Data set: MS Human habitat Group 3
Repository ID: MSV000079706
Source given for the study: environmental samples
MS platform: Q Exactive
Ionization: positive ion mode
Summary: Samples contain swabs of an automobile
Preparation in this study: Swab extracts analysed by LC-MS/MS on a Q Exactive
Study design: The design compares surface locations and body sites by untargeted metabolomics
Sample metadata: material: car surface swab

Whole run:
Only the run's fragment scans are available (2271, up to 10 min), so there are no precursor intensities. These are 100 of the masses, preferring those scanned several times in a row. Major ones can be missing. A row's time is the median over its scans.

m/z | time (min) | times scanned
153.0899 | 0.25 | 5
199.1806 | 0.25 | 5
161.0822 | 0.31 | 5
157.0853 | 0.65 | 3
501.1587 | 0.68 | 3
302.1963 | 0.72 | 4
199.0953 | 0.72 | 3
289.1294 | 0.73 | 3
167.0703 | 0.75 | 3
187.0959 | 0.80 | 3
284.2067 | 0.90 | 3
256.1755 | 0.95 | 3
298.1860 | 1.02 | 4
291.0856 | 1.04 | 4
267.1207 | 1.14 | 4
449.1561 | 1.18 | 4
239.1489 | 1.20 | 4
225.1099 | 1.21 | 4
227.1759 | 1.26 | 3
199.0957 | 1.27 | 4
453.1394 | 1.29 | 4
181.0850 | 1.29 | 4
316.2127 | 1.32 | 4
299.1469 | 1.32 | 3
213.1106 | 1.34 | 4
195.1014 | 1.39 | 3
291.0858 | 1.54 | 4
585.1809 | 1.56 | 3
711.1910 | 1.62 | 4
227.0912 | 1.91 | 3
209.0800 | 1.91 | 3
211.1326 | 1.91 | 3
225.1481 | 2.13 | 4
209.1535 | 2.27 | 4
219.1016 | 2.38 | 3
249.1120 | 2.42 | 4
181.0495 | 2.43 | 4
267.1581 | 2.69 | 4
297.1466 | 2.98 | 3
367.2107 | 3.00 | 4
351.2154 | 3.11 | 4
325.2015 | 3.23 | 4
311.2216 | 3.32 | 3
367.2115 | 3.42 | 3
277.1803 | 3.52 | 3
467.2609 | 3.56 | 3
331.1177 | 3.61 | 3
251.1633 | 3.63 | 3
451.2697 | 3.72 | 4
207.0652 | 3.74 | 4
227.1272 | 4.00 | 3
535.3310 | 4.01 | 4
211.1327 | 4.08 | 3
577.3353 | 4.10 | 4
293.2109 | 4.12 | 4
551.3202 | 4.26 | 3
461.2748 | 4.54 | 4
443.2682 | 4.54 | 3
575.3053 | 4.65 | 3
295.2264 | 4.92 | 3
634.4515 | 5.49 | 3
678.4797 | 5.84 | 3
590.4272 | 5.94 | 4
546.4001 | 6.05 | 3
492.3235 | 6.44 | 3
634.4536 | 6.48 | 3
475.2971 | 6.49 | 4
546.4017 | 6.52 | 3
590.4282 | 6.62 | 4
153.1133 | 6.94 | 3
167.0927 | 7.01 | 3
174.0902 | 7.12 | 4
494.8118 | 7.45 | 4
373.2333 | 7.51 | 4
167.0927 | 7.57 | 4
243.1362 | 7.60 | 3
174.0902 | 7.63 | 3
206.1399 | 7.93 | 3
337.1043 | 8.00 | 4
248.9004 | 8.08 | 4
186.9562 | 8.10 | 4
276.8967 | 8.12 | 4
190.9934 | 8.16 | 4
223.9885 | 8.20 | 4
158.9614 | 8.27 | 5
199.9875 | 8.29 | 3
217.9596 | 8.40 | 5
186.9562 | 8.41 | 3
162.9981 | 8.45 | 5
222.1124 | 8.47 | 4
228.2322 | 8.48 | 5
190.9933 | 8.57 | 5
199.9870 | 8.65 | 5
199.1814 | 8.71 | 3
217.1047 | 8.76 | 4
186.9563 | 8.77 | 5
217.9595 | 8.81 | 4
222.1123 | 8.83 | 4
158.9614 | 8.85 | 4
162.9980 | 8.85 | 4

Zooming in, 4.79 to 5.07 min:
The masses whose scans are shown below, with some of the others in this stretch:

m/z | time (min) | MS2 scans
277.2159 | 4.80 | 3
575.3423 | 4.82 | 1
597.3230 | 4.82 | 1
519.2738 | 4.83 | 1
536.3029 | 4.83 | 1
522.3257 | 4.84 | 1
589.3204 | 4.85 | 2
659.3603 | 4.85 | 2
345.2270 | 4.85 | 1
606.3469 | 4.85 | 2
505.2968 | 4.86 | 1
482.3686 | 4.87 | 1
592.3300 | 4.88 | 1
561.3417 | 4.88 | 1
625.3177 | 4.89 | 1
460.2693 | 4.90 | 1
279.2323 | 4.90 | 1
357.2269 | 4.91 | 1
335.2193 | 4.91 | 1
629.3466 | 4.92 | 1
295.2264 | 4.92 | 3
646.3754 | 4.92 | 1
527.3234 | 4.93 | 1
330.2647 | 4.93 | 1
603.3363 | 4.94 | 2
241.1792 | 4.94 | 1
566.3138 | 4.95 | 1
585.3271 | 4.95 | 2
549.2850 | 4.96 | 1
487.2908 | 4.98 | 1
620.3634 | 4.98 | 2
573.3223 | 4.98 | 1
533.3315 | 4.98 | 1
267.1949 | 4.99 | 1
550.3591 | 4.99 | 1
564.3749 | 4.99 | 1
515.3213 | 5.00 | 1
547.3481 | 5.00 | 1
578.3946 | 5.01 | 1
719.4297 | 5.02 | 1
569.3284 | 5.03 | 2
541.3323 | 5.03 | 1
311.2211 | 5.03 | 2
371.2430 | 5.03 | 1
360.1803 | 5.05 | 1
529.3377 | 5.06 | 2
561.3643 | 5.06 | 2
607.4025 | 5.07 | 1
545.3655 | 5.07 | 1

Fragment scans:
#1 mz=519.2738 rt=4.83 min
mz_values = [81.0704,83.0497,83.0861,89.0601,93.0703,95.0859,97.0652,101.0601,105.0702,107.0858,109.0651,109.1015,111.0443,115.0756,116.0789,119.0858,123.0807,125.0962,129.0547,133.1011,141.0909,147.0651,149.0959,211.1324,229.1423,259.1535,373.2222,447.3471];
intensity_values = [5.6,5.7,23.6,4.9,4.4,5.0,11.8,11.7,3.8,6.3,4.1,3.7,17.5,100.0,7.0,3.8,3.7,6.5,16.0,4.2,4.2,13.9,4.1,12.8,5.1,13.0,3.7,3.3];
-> By mass alone: 129.0547 C6H9O3+, 115.0756 C6H11O2+, 111.0443 C6H7O2+, 107.0858 C8H11+, 101.0601 C5H9O2+, 97.0652 C6H9O+, 95.0859 C7H11+, 83.0861 C6H11+, 83.0497 C5H7O+, 81.0704 C6H9+.

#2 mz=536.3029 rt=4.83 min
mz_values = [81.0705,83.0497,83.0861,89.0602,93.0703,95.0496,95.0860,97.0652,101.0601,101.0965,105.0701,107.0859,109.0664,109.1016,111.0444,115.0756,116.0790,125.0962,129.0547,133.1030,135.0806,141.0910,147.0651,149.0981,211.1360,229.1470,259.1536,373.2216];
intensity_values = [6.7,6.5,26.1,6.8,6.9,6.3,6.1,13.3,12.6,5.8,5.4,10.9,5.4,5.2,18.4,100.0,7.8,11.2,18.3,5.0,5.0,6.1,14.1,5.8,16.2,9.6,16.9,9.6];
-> By mass alone: 141.0910 C8H13O2+, 129.0547 C6H9O3+, 115.0756 C6H11O2+, 111.0444 C6H7O2+, 109.1016 C8H13+, 107.0859 C8H11+, 105.0701 C8H9+, 101.0965 C6H13O+, 101.0601 C5H9O2+, 97.0652 C6H9O+, 95.0860 C7H11+, 95.0496 C6H7O+, 93.0703 C7H9+, 89.0602 C4H9O2+, 83.0861 C6H11+, 83.0497 C5H7O+, 81.0705 C6H9+.

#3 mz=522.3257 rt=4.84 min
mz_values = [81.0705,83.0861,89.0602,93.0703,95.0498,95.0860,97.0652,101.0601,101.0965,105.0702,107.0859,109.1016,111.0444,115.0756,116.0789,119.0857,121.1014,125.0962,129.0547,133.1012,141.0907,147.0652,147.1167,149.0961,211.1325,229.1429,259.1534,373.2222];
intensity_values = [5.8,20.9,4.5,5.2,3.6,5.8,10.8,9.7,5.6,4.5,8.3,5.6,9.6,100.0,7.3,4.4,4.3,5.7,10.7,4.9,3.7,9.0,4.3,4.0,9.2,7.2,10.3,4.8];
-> Ion C25H48NO10+, likely [M+NH4]+ of C25H44O10; structure open. Confidence 0.81.
Fragment ions:
  m/z 373.2222 C19H33O7+
  m/z 229.1429 C12H21O4+
  m/z 211.1325 C12H19O3+
  m/z 149.0961 C10H13O+
  m/z 147.1167 C11H15+
  m/z 147.0652 C6H11O4+
  m/z 129.0547 C6H9O3+
  m/z 121.1014 C9H13+
  m/z 119.0857 C9H11+
  m/z 115.0756 C6H11O2+
  m/z 111.0444 C6H7O2+
  m/z 109.1016 C8H13+
  m/z 107.0859 C8H11+
  m/z 105.0702 C8H9+
  m/z 101.0965 C6H13O+
  m/z 101.0601 C5H9O2+
  m/z 97.0652 C6H9O+
  m/z 95.0860 C7H11+
  m/z 93.0703 C7H9+
  m/z 89.0602 C4H9O2+
  m/z 83.0861 C6H11+
  m/z 81.0705 C6H9+

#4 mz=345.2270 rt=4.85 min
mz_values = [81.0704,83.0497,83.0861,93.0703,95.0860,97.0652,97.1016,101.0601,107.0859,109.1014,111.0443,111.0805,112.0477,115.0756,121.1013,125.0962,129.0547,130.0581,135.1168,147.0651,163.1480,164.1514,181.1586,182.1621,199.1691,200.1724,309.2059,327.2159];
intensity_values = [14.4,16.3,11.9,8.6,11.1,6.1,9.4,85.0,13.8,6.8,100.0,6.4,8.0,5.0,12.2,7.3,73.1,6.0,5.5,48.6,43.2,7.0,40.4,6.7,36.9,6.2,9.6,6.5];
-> Ion C18H33O6+, likely [M+H]+ of C18H32O6; structure open. Confidence 0.99.
Fragment ions:
  m/z 309.2059 C18H29O4+ (2 H2O lost)
  m/z 199.1691 C12H23O2+
  m/z 181.1586 C12H21O+
  m/z 163.1480 C12H19+
  m/z 147.0651 C6H11O4+
  m/z 135.1168 C10H15+
  m/z 129.0547 C6H9O3+
  m/z 121.1013 C9H13+
  m/z 115.0756 C6H11O2+
  m/z 111.0805 C7H11O+
  m/z 111.0443 C6H7O2+
  m/z 109.1014 C8H13+
  m/z 107.0859 C8H11+
  m/z 101.0601 C5H9O2+
  m/z 97.1016 C7H13+
  m/z 97.0652 C6H9O+
  m/z 95.0860 C7H11+
  m/z 93.0703 C7H9+
  m/z 83.0861 C6H11+
  m/z 83.0497 C5H7O+
  m/z 81.0704 C6H9+
Chance of each structure for C18H32O6 [M+H]+:
  O=C(O)CCCCCCCCCCCOC(=O)CCCCC(=O)O (in silico): 12%
  something else: 88%

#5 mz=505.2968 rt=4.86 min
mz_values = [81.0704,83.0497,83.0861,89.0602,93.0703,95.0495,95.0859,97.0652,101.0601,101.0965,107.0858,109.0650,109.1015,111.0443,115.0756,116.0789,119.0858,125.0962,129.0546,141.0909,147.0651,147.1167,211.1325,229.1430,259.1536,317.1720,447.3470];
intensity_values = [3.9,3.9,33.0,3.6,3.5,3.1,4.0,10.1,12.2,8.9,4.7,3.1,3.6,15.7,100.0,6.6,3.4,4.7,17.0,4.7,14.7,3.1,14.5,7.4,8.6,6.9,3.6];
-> By mass alone: 129.0546 C6H9O3+, 115.0756 C6H11O2+, 111.0443 C6H7O2+, 101.0965 C6H13O+, 101.0601 C5H9O2+, 97.0652 C6H9O+, 83.0861 C6H11+.

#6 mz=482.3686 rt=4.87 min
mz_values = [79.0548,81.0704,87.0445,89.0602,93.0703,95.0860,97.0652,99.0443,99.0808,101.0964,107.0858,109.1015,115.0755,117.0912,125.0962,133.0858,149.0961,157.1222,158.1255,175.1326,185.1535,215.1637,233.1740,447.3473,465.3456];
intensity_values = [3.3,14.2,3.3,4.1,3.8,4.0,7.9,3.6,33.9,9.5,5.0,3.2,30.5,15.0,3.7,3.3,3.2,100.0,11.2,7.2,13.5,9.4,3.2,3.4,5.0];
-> Ion C24H52NO8+, likely [M+NH4]+ of C24H48O8; structure open. Confidence 0.93.
Fragment ions:
  m/z 215.1637 C12H23O3+
  m/z 185.1535 C11H21O2+
  m/z 175.1326 C9H19O3+
  m/z 157.1222 C9H17O2+
  m/z 117.0912 C6H13O2+
  m/z 115.0755 C6H11O2+
  m/z 107.0858 C8H11+
  m/z 101.0964 C6H13O+
  m/z 99.0808 C6H11O+
  m/z 97.0652 C6H9O+
  m/z 89.0602 C4H9O2+
  m/z 81.0704 C6H9+

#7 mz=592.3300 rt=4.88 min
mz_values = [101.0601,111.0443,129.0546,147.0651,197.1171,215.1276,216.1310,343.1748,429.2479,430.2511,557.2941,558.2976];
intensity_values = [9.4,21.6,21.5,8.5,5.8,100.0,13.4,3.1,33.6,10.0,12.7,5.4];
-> Ion C28H50NO12+, likely [M+NH4]+ of C28H46O12; structure open. Confidence 0.92.
Fragment ions:
  m/z 429.2479 C22H37O8+
  m/z 215.1276 C11H19O4+
  m/z 197.1171 C11H17O3+
  m/z 147.0651 C6H11O4+
  m/z 129.0546 C6H9O3+
  m/z 111.0443 C6H7O2+
  m/z 101.0601 C5H9O2+
Chance of each structure for C28H46O12 [M+NH4]+:
  CC(C)(COC(=O)CCCCC(=O)O)COC(=O)CCCCC(=O)OCC(C)(C)COC(=O)CCCCC(=O)O (in silico): 22%
  something else: 78%

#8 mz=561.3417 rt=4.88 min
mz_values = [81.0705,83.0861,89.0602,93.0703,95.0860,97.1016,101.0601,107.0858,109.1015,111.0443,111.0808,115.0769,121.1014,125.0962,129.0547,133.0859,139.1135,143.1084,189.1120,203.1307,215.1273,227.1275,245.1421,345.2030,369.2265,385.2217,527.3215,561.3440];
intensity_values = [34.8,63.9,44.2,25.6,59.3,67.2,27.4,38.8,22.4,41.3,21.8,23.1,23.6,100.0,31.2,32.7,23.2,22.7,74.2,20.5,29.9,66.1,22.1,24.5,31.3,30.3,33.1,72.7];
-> By mass alone: 129.0547 C6H9O3+, 121.1014 C9H13+, 111.0808 C7H11O+, 111.0443 C6H7O2+, 109.1015 C8H13+, 107.0858 C8H11+, 101.0601 C5H9O2+, 97.1016 C7H13+, 95.0860 C7H11+, 93.0703 C7H9+, 89.0602 C4H9O2+, 83.0861 C6H11+, 81.0705 C6H9+. Often a marker: 89.0602 (polyethylene glycol unit); isomers are possible.

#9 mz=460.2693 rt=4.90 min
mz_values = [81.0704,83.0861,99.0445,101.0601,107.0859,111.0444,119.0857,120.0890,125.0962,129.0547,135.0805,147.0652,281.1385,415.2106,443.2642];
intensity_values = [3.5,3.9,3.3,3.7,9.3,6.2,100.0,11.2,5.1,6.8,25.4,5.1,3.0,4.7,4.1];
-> C25H35N5NaO2+ fits the precursor's mass; [M+Na]+ of C25H35N5O2. Structure not assigned.
Fragment ions:
  m/z 415.2106 C23H28N4NaO2+ (C2H7N lost)
  m/z 147.0652 C5H8N4Na+
  m/z 119.0857 C9H11+
  m/z 111.0444 C6H7O2+
  m/z 107.0859 C8H11+

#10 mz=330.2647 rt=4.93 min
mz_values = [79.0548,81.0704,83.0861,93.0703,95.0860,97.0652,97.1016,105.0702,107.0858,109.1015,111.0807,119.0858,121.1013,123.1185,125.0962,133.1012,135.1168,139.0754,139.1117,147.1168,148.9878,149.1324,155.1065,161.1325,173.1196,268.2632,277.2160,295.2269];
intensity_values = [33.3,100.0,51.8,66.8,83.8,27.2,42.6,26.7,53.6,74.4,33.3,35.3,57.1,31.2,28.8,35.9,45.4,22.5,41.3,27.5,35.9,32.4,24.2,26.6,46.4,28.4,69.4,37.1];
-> Composition C18H36NO4+; not identified further. Confidence 1.00.
Fragment ions:
  m/z 295.2269 C18H31O3+ (H2O + NH3 lost)
  m/z 277.2160 C18H29O2+ (2 H2O + NH3 lost)
  m/z 268.2632 C17H34NO+ (CH2O3 lost)
  m/z 173.1196 C12H15N+•
  m/z 161.1325 C12H17+
  m/z 155.1065 C9H15O2+
  m/z 149.1324 C11H17+
  m/z 147.1168 C11H15+
  m/z 139.1117 C9H15O+
  m/z 139.0754 C8H11O2+
  m/z 135.1168 C10H15+
  m/z 121.1013 C9H13+
  m/z 119.0858 C9H11+
  m/z 111.0807 C7H11O+
  m/z 109.1015 C8H13+
  m/z 107.0858 C8H11+
  m/z 105.0702 C8H9+
  m/z 97.1016 C7H13+
  m/z 97.0652 C6H9O+
  m/z 95.0860 C7H11+
  m/z 93.0703 C7H9+
  m/z 83.0861 C6H11+
  m/z 81.0704 C6H9+
  m/z 79.0548 C6H7+

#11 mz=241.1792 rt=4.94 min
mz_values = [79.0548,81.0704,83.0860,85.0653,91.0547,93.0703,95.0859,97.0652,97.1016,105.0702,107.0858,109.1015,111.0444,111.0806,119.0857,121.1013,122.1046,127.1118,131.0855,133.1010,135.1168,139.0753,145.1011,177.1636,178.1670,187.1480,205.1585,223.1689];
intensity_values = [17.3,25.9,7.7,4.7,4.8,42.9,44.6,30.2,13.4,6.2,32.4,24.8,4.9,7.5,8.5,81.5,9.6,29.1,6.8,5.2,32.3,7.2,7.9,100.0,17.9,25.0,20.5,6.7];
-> Composition C14H25O3+; not identified further. Confidence 0.99.
Fragment ions:
  m/z 223.1689 C14H23O2+ (H2O lost)
  m/z 205.1585 C14H21O+ (2 H2O lost)
  m/z 187.1480 C14H19+ (3 H2O lost)
  m/z 177.1636 C13H21+ (CH2O2 + H2O lost)
  m/z 145.1011 C11H13+
  m/z 139.0753 C8H11O2+
  m/z 135.1168 C10H15+
  m/z 131.0855 C10H11+
  m/z 127.1118 C8H15O+
  m/z 121.1013 C9H13+
  m/z 119.0857 C9H11+
  m/z 111.0806 C7H11O+
  m/z 111.0444 C6H7O2+
  m/z 109.1015 C8H13+
  m/z 107.0858 C8H11+
  m/z 105.0702 C8H9+
  m/z 97.1016 C7H13+
  m/z 97.0652 C6H9O+
  m/z 95.0859 C7H11+
  m/z 93.0703 C7H9+
  m/z 91.0547 C7H7+
  m/z 85.0653 C5H9O+
  m/z 83.0860 C6H11+
  m/z 81.0704 C6H9+
  m/z 79.0548 C6H7+

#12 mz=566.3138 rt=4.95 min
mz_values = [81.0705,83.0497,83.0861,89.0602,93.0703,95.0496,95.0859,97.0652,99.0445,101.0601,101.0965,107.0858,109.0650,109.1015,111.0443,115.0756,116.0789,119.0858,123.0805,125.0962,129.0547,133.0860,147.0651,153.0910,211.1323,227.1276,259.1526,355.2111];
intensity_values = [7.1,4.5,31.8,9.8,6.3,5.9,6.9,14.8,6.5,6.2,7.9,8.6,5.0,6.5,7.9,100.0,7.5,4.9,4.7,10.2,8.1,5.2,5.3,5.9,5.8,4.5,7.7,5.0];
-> By mass alone: 129.0547 C6H9O3+, 115.0756 C6H11O2+, 111.0443 C6H7O2+, 109.1015 C8H13+, 107.0858 C8H11+, 101.0965 C6H13O+, 101.0601 C5H9O2+, 99.0445 C5H7O2+, 97.0652 C6H9O+, 95.0859 C7H11+, 95.0496 C6H7O+, 93.0703 C7H9+, 89.0602 C4H9O2+, 83.0861 C6H11+, 81.0705 C6H9+. Candidate ion formulas, none certain: C30H48NO7S+ 0.12.

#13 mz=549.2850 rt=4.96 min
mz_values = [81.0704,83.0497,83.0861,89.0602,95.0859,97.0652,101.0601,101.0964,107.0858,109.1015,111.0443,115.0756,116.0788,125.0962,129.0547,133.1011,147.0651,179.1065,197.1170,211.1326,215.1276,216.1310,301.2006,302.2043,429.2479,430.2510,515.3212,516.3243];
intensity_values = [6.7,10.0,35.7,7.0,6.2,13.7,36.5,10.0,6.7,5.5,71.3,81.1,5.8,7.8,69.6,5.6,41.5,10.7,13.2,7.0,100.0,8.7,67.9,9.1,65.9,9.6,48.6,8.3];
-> By mass alone: 129.0547 C6H9O3+, 115.0756 C6H11O2+, 111.0443 C6H7O2+, 109.1015 C8H13+, 107.0858 C8H11+, 101.0964 C6H13O+, 101.0601 C5H9O2+, 97.0652 C6H9O+, 95.0859 C7H11+, 89.0602 C4H9O2+, 83.0861 C6H11+, 83.0497 C5H7O+, 81.0704 C6H9+.

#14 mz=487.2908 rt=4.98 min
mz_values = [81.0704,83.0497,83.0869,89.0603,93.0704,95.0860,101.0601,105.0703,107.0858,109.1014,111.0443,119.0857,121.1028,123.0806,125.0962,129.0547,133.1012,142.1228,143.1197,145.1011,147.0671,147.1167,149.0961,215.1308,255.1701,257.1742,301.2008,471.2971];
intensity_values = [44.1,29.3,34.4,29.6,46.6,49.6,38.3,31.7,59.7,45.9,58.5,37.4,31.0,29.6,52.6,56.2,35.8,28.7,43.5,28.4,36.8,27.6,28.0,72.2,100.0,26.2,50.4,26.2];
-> By mass alone: 149.0961 C10H13O+, 147.1167 C11H15+, 147.0671 C7H7N4+, 145.1011 C11H13+, 142.1228 C8H16NO+, 129.0547 C6H9O3+, 119.0857 C9H11+, 111.0443 C6H7O2+, 109.1014 C8H13+, 107.0858 C8H11+, 105.0703 C8H9+, 101.0601 C5H9O2+, 95.0860 C7H11+, 93.0704 C7H9+, 89.0603 C4H9O2+, 83.0497 C5H7O+, 81.0704 C6H9+. Often a marker: 89.0603 (polyethylene glycol unit); isomers are possible.

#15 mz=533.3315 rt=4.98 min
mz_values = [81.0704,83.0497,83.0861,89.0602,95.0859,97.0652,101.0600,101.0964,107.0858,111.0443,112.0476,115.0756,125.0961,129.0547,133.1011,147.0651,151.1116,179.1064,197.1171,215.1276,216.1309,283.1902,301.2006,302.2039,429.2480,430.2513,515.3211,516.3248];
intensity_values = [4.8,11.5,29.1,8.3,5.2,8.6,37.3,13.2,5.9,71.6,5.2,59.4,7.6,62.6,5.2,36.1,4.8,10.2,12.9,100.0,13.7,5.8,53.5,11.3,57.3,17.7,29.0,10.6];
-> Ion C27H49O10+, likely [M+H]+ of C27H48O10; structure open. Confidence 0.95.
Fragment ions:
  m/z 515.3211 C27H47O9+ (H2O lost)
  m/z 429.2480 C22H37O8+
  m/z 301.2006 C16H29O5+
  m/z 283.1902 C16H27O4+
  m/z 215.1276 C11H19O4+
  m/z 197.1171 C11H17O3+
  m/z 179.1064 C11H15O2+
  m/z 151.1116 C10H15O+
  m/z 147.0651 C6H11O4+
  m/z 129.0547 C6H9O3+
  m/z 115.0756 C6H11O2+
  m/z 111.0443 C6H7O2+
  m/z 107.0858 C8H11+
  m/z 101.0964 C6H13O+
  m/z 101.0600 C5H9O2+
  m/z 97.0652 C6H9O+
  m/z 95.0859 C7H11+
  m/z 89.0602 C4H9O2+
  m/z 83.0861 C6H11+
  m/z 83.0497 C5H7O+
  m/z 81.0704 C6H9+

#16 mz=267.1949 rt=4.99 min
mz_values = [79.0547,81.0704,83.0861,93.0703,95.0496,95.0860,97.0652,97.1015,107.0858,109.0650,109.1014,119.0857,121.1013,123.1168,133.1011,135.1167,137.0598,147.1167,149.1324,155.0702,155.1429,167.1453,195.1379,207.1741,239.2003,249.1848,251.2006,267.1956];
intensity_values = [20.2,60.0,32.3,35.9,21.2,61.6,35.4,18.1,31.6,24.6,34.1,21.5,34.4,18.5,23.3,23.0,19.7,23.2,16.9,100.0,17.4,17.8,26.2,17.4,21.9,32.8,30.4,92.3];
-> Composition C16H27O3+; not identified further. Confidence 0.99.
Fragment ions:
  m/z 267.1956 precursor
  m/z 249.1848 C16H25O2+ (H2O lost)
  m/z 239.2003 C15H27O2+ (CO lost)
  m/z 207.1741 C14H23O+ (C2H4O2 lost)
  m/z 195.1379 C12H19O2+ (C4H8O lost)
  m/z 155.1429 C10H19O+
  m/z 155.0702 C8H11O3+
  m/z 149.1324 C11H17+
  m/z 147.1167 C11H15+
  m/z 137.0598 C8H9O2+
  m/z 135.1167 C10H15+
  m/z 123.1168 C9H15+
  m/z 121.1013 C9H13+
  m/z 119.0857 C9H11+
  m/z 109.1014 C8H13+
  m/z 109.0650 C7H9O+
  m/z 107.0858 C8H11+
  m/z 97.1015 C7H13+
  m/z 97.0652 C6H9O+
  m/z 95.0860 C7H11+
  m/z 95.0496 C6H7O+
  m/z 93.0703 C7H9+
  m/z 83.0861 C6H11+
  m/z 81.0704 C6H9+
  m/z 79.0547 C6H7+

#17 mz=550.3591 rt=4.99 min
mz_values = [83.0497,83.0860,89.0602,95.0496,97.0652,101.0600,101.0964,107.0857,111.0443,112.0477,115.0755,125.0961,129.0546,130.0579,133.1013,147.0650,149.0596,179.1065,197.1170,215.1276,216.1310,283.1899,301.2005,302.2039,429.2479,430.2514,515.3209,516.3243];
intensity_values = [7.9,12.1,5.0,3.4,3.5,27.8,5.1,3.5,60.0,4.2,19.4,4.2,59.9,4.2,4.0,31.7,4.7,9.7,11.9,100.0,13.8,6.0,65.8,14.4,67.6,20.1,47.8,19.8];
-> Appears at about the same time as scan 15, and together they fit one molecule, C27H48O10, as [M+H]+ there and [M+NH4]+ here. So this ion is probably C27H52NO10+.
Fragment ions:
  m/z 515.3209 C27H47O9+ (H2O + NH3 lost)
  m/z 301.2005 C16H29O5+
  m/z 283.1899 C16H27O4+
  m/z 215.1276 C11H19O4+
  m/z 197.1170 C11H17O3+
  m/z 179.1065 C11H15O2+
  m/z 149.0596 C9H9O2+
  m/z 147.0650 C6H11O4+
  m/z 129.0546 C6H9O3+
  m/z 115.0755 C6H11O2+
  m/z 111.0443 C6H7O2+
  m/z 101.0964 C6H13O+
  m/z 101.0600 C5H9O2+
  m/z 89.0602 C4H9O2+
  m/z 83.0860 C6H11+
  m/z 83.0497 C5H7O+

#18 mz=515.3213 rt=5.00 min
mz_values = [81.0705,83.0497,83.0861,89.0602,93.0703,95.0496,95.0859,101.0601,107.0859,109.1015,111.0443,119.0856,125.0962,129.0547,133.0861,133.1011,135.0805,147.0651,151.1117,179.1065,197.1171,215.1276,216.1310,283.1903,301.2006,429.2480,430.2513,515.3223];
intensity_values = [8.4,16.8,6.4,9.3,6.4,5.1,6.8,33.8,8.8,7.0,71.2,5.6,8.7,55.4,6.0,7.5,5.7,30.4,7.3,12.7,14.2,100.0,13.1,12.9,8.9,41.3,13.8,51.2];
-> Comes out with scan 15, and the two masses fit one molecule, C27H48O10, as [M+H]+ there and [M+H-H2O]+ here. That would make the ion C27H47O9+.
Fragment ions:
  m/z 515.3223 precursor
  m/z 429.2480 C22H37O8+ (C5H10O lost)
  m/z 301.2006 C16H29O5+
  m/z 283.1903 C16H27O4+
  m/z 215.1276 C11H19O4+
  m/z 197.1171 C11H17O3+
  m/z 179.1065 C11H15O2+
  m/z 151.1117 C10H15O+
  m/z 147.0651 C6H11O4+
  m/z 129.0547 C6H9O3+
  m/z 119.0856 C9H11+
  m/z 111.0443 C6H7O2+
  m/z 109.1015 C8H13+
  m/z 107.0859 C8H11+
  m/z 101.0601 C5H9O2+
  m/z 95.0859 C7H11+
  m/z 95.0496 C6H7O+
  m/z 93.0703 C7H9+
  m/z 89.0602 C4H9O2+
  m/z 83.0861 C6H11+
  m/z 83.0497 C5H7O+
  m/z 81.0705 C6H9+

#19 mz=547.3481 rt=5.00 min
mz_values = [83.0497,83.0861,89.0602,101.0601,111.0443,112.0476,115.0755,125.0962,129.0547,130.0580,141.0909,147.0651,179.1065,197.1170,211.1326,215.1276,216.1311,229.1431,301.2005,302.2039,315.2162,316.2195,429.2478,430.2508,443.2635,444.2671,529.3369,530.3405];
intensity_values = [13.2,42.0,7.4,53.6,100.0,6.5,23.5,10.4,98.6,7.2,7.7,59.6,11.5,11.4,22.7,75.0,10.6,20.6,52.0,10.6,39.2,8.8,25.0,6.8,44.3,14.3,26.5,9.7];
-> Formula C28H50O10 ([M+H]+), rings plus double bonds: 4. No structure assigned.
Fragment ions:
  m/z 529.3369 C28H49O9+ (H2O lost)
  m/z 443.2635 C23H39O8+
  m/z 429.2478 C22H37O8+
  m/z 315.2162 C17H31O5+
  m/z 301.2005 C16H29O5+
  m/z 229.1431 C12H21O4+
  m/z 215.1276 C11H19O4+
  m/z 211.1326 C12H19O3+
  m/z 197.1170 C11H17O3+
  m/z 179.1065 C11H15O2+
  m/z 147.0651 C6H11O4+
  m/z 141.0909 C8H13O2+
  m/z 129.0547 C6H9O3+
  m/z 115.0755 C6H11O2+
  m/z 111.0443 C6H7O2+
  m/z 101.0601 C5H9O2+
  m/z 89.0602 C4H9O2+
  m/z 83.0861 C6H11+
  m/z 83.0497 C5H7O+

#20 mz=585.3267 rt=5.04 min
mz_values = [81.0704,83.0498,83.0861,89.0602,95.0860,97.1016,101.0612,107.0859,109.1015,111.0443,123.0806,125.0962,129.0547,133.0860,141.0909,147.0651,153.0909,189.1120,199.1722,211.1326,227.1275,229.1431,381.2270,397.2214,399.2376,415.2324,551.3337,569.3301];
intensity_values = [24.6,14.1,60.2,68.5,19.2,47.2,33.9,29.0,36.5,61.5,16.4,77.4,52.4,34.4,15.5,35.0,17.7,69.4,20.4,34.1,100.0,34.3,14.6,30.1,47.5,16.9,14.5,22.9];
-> Candidate ion formulas, none certain: C30H49O11+ 0.86. Under C30H49O11+: peaks explained: 415.2324 C21H35O8+, 399.2376 C21H35O7+, 381.2270 C21H33O6+, 229.1431 C12H21O4+, 227.1275 C12H19O4+, 211.1326 C12H19O3+, 189.1120 C9H17O4+, 153.0909 C9H13O2+, 147.0651 C6H11O4+, 141.0909 C8H13O2+, 129.0547 C6H9O3+, 111.0443 C6H7O2+, 109.1015 C8H13+, 107.0859 C8H11+, 97.1016 C7H13+, 95.0860 C7H11+, 89.0602 C4H9O2+, 83.0861 C6H11+, 83.0498 C5H7O+, 81.0704 C6H9+.

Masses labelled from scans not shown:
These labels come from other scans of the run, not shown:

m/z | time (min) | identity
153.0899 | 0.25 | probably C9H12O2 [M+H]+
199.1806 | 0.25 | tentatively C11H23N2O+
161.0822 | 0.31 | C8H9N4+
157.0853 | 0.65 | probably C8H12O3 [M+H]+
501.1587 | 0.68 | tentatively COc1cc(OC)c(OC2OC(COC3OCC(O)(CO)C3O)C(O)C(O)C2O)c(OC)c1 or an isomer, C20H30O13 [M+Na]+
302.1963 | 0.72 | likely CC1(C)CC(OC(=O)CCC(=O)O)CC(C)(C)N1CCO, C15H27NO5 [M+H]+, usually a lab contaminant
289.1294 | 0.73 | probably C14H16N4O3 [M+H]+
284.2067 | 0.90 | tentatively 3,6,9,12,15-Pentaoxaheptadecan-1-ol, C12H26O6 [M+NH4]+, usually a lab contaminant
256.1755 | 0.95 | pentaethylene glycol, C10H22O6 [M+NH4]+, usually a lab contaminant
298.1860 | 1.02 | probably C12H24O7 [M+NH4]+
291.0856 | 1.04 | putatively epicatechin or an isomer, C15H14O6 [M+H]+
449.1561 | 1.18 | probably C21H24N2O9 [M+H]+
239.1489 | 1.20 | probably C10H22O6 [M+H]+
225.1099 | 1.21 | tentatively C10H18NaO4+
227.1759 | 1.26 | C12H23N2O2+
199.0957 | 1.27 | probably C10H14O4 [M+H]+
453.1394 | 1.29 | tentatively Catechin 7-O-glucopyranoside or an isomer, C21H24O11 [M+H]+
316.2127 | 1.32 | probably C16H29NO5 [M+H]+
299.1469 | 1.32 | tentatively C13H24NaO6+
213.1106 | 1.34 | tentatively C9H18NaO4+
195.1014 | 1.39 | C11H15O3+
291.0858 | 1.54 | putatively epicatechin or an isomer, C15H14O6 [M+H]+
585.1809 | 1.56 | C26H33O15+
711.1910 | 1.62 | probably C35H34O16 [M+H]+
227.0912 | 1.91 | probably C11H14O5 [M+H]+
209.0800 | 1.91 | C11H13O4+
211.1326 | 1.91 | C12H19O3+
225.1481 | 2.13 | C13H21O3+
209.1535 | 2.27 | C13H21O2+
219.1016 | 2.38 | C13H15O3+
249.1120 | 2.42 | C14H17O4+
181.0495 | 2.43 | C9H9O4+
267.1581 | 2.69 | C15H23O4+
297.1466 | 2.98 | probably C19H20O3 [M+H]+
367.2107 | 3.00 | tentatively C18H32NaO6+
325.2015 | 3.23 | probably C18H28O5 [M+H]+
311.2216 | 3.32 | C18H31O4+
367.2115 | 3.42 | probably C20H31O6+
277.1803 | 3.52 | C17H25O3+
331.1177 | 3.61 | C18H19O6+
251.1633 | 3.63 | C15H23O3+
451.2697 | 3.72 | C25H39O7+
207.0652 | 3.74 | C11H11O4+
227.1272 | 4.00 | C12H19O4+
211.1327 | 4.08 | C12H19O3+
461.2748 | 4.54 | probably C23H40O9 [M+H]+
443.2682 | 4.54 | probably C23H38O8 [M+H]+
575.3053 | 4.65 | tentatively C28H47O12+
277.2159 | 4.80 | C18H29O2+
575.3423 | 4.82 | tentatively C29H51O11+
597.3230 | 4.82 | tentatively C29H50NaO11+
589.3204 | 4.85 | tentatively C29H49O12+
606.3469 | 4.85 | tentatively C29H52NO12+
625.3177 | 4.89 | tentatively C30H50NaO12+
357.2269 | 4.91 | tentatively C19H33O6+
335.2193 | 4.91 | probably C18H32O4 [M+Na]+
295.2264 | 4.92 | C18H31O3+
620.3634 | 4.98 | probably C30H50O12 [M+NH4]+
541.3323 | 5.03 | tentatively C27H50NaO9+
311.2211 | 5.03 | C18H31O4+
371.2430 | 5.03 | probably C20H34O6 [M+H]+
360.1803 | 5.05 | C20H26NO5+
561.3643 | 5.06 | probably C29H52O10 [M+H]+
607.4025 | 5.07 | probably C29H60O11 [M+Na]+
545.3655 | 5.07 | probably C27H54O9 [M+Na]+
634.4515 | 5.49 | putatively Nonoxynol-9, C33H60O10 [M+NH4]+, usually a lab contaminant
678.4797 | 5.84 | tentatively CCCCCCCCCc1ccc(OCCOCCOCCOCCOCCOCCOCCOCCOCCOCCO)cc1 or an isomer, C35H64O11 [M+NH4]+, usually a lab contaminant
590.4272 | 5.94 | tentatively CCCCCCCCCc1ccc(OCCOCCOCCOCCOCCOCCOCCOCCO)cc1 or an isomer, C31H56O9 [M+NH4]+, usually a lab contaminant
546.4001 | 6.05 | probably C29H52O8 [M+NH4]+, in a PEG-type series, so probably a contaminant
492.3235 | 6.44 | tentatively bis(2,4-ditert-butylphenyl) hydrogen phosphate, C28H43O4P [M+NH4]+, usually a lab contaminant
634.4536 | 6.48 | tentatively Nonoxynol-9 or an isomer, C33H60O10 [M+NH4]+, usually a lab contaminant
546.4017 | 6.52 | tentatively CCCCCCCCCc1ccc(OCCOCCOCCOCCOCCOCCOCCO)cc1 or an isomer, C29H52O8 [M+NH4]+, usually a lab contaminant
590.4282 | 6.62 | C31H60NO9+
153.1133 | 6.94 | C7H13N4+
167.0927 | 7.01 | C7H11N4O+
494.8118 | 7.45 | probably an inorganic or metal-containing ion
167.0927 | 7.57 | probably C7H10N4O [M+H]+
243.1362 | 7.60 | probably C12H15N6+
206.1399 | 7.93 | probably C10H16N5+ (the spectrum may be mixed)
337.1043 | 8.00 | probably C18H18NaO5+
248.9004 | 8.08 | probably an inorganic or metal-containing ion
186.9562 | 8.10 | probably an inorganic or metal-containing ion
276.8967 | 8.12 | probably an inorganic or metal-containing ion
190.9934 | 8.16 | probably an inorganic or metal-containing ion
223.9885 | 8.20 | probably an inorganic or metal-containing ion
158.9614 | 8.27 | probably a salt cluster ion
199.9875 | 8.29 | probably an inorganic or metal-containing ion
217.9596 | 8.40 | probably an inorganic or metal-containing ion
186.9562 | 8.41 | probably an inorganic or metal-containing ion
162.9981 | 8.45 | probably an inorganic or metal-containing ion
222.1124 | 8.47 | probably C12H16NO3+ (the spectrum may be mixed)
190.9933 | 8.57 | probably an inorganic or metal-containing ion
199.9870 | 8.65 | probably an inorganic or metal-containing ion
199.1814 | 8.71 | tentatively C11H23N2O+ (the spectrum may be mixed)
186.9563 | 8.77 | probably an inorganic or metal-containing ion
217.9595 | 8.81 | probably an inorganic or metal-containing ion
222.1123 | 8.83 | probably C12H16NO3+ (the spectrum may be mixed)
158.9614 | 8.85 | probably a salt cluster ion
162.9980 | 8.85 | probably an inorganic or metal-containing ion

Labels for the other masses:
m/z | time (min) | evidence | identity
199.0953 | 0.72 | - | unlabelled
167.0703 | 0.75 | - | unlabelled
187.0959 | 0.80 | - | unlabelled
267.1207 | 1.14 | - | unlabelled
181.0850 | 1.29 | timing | probably [M+H-H2O]+ of the molecule that gives 199.0957 (C10H14O4)
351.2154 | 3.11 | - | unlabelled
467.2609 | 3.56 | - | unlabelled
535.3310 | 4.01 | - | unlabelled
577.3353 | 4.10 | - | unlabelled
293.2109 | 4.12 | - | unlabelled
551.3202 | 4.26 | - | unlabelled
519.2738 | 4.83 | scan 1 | unlabelled
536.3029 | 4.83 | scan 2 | unlabelled
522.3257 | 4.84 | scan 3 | probably C25H44O10 [M+NH4]+
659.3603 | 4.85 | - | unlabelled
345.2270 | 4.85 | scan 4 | probably C18H32O6 [M+H]+
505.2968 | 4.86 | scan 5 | unlabelled
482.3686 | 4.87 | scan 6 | probably C24H48O8 [M+NH4]+
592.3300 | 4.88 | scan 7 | probably C28H46O12 [M+NH4]+
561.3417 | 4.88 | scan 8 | unlabelled
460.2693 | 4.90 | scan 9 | probably C25H35N5O2 [M+Na]+
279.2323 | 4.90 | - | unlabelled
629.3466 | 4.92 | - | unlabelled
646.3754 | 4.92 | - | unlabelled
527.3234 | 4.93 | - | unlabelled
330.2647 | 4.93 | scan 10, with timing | probably [M+NH4]+ of the molecule that gives 335.2193 (C18H32O4)
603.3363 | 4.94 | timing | probably [M+H]+ of the molecule that gives 620.3634 (C30H50O12)
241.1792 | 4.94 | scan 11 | C14H25O3+
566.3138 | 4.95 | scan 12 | unlabelled
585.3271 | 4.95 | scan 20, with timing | probably [M+H-H2O]+ of the molecule that gives 620.3634 (C30H50O12)
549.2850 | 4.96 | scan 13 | unlabelled
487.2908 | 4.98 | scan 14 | unlabelled
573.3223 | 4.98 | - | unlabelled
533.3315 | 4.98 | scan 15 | probably C27H48O10 [M+H]+
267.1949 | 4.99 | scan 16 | C16H27O3+
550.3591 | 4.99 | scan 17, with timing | probably [M+NH4]+ of the molecule that gives 533.3315 (C27H48O10)
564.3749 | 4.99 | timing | probably [M+NH4]+ of the molecule that gives 547.3481 (C28H50O10)
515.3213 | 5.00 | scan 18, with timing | probably [M+H-H2O]+ of the molecule that gives 533.3315 (C27H48O10)
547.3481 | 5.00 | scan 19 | probably C28H50O10 [M+H]+
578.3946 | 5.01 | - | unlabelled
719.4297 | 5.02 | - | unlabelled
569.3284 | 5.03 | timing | probably [M+Na]+ of the molecule that gives 547.3481 (C28H50O10)
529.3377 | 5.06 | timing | probably [M+H-H2O]+ of the molecule that gives 547.3481 (C28H50O10)
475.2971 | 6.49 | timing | probably [M+H]+ of the molecule that gives 492.3235 (C28H43O4P), usually a lab contaminant
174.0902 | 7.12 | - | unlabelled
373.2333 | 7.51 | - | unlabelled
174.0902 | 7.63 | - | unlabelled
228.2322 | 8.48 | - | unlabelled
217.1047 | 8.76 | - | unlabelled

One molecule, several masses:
- At 1.27 min, 2 masses probably come from one molecule, C10H14O4: 199.0957 [M+H]+ and 181.0850 [M+H-H2O]+.
- At 4.91 min, 2 masses probably come from one molecule, C18H32O4: 335.2193 [M+Na]+ and 330.2647 [M+NH4]+.
- At 4.98 min, 3 masses probably come from one molecule, C30H50O12: 620.3634 [M+NH4]+, 603.3363 [M+H]+ and 585.3271 [M+H-H2O]+.
- At 4.98 min, 3 masses probably come from one molecule, C27H48O10: 533.3315 [M+H]+, 550.3591 [M+NH4]+ and 515.3213 [M+H-H2O]+.
- At 5.00 min, 4 masses probably come from one molecule, C28H50O10: 547.3481 [M+H]+, 569.3284 [M+Na]+, 564.3749 [M+NH4]+ and 529.3377 [M+H-H2O]+.
- At 6.44 min, 2 masses probably come from one molecule, tentatively bis(2,4-ditert-butylphenyl) hydrogen phosphate (C28H43O4P), usually a lab contaminant: 492.3235 [M+NH4]+ and 475.2971 [M+H]+.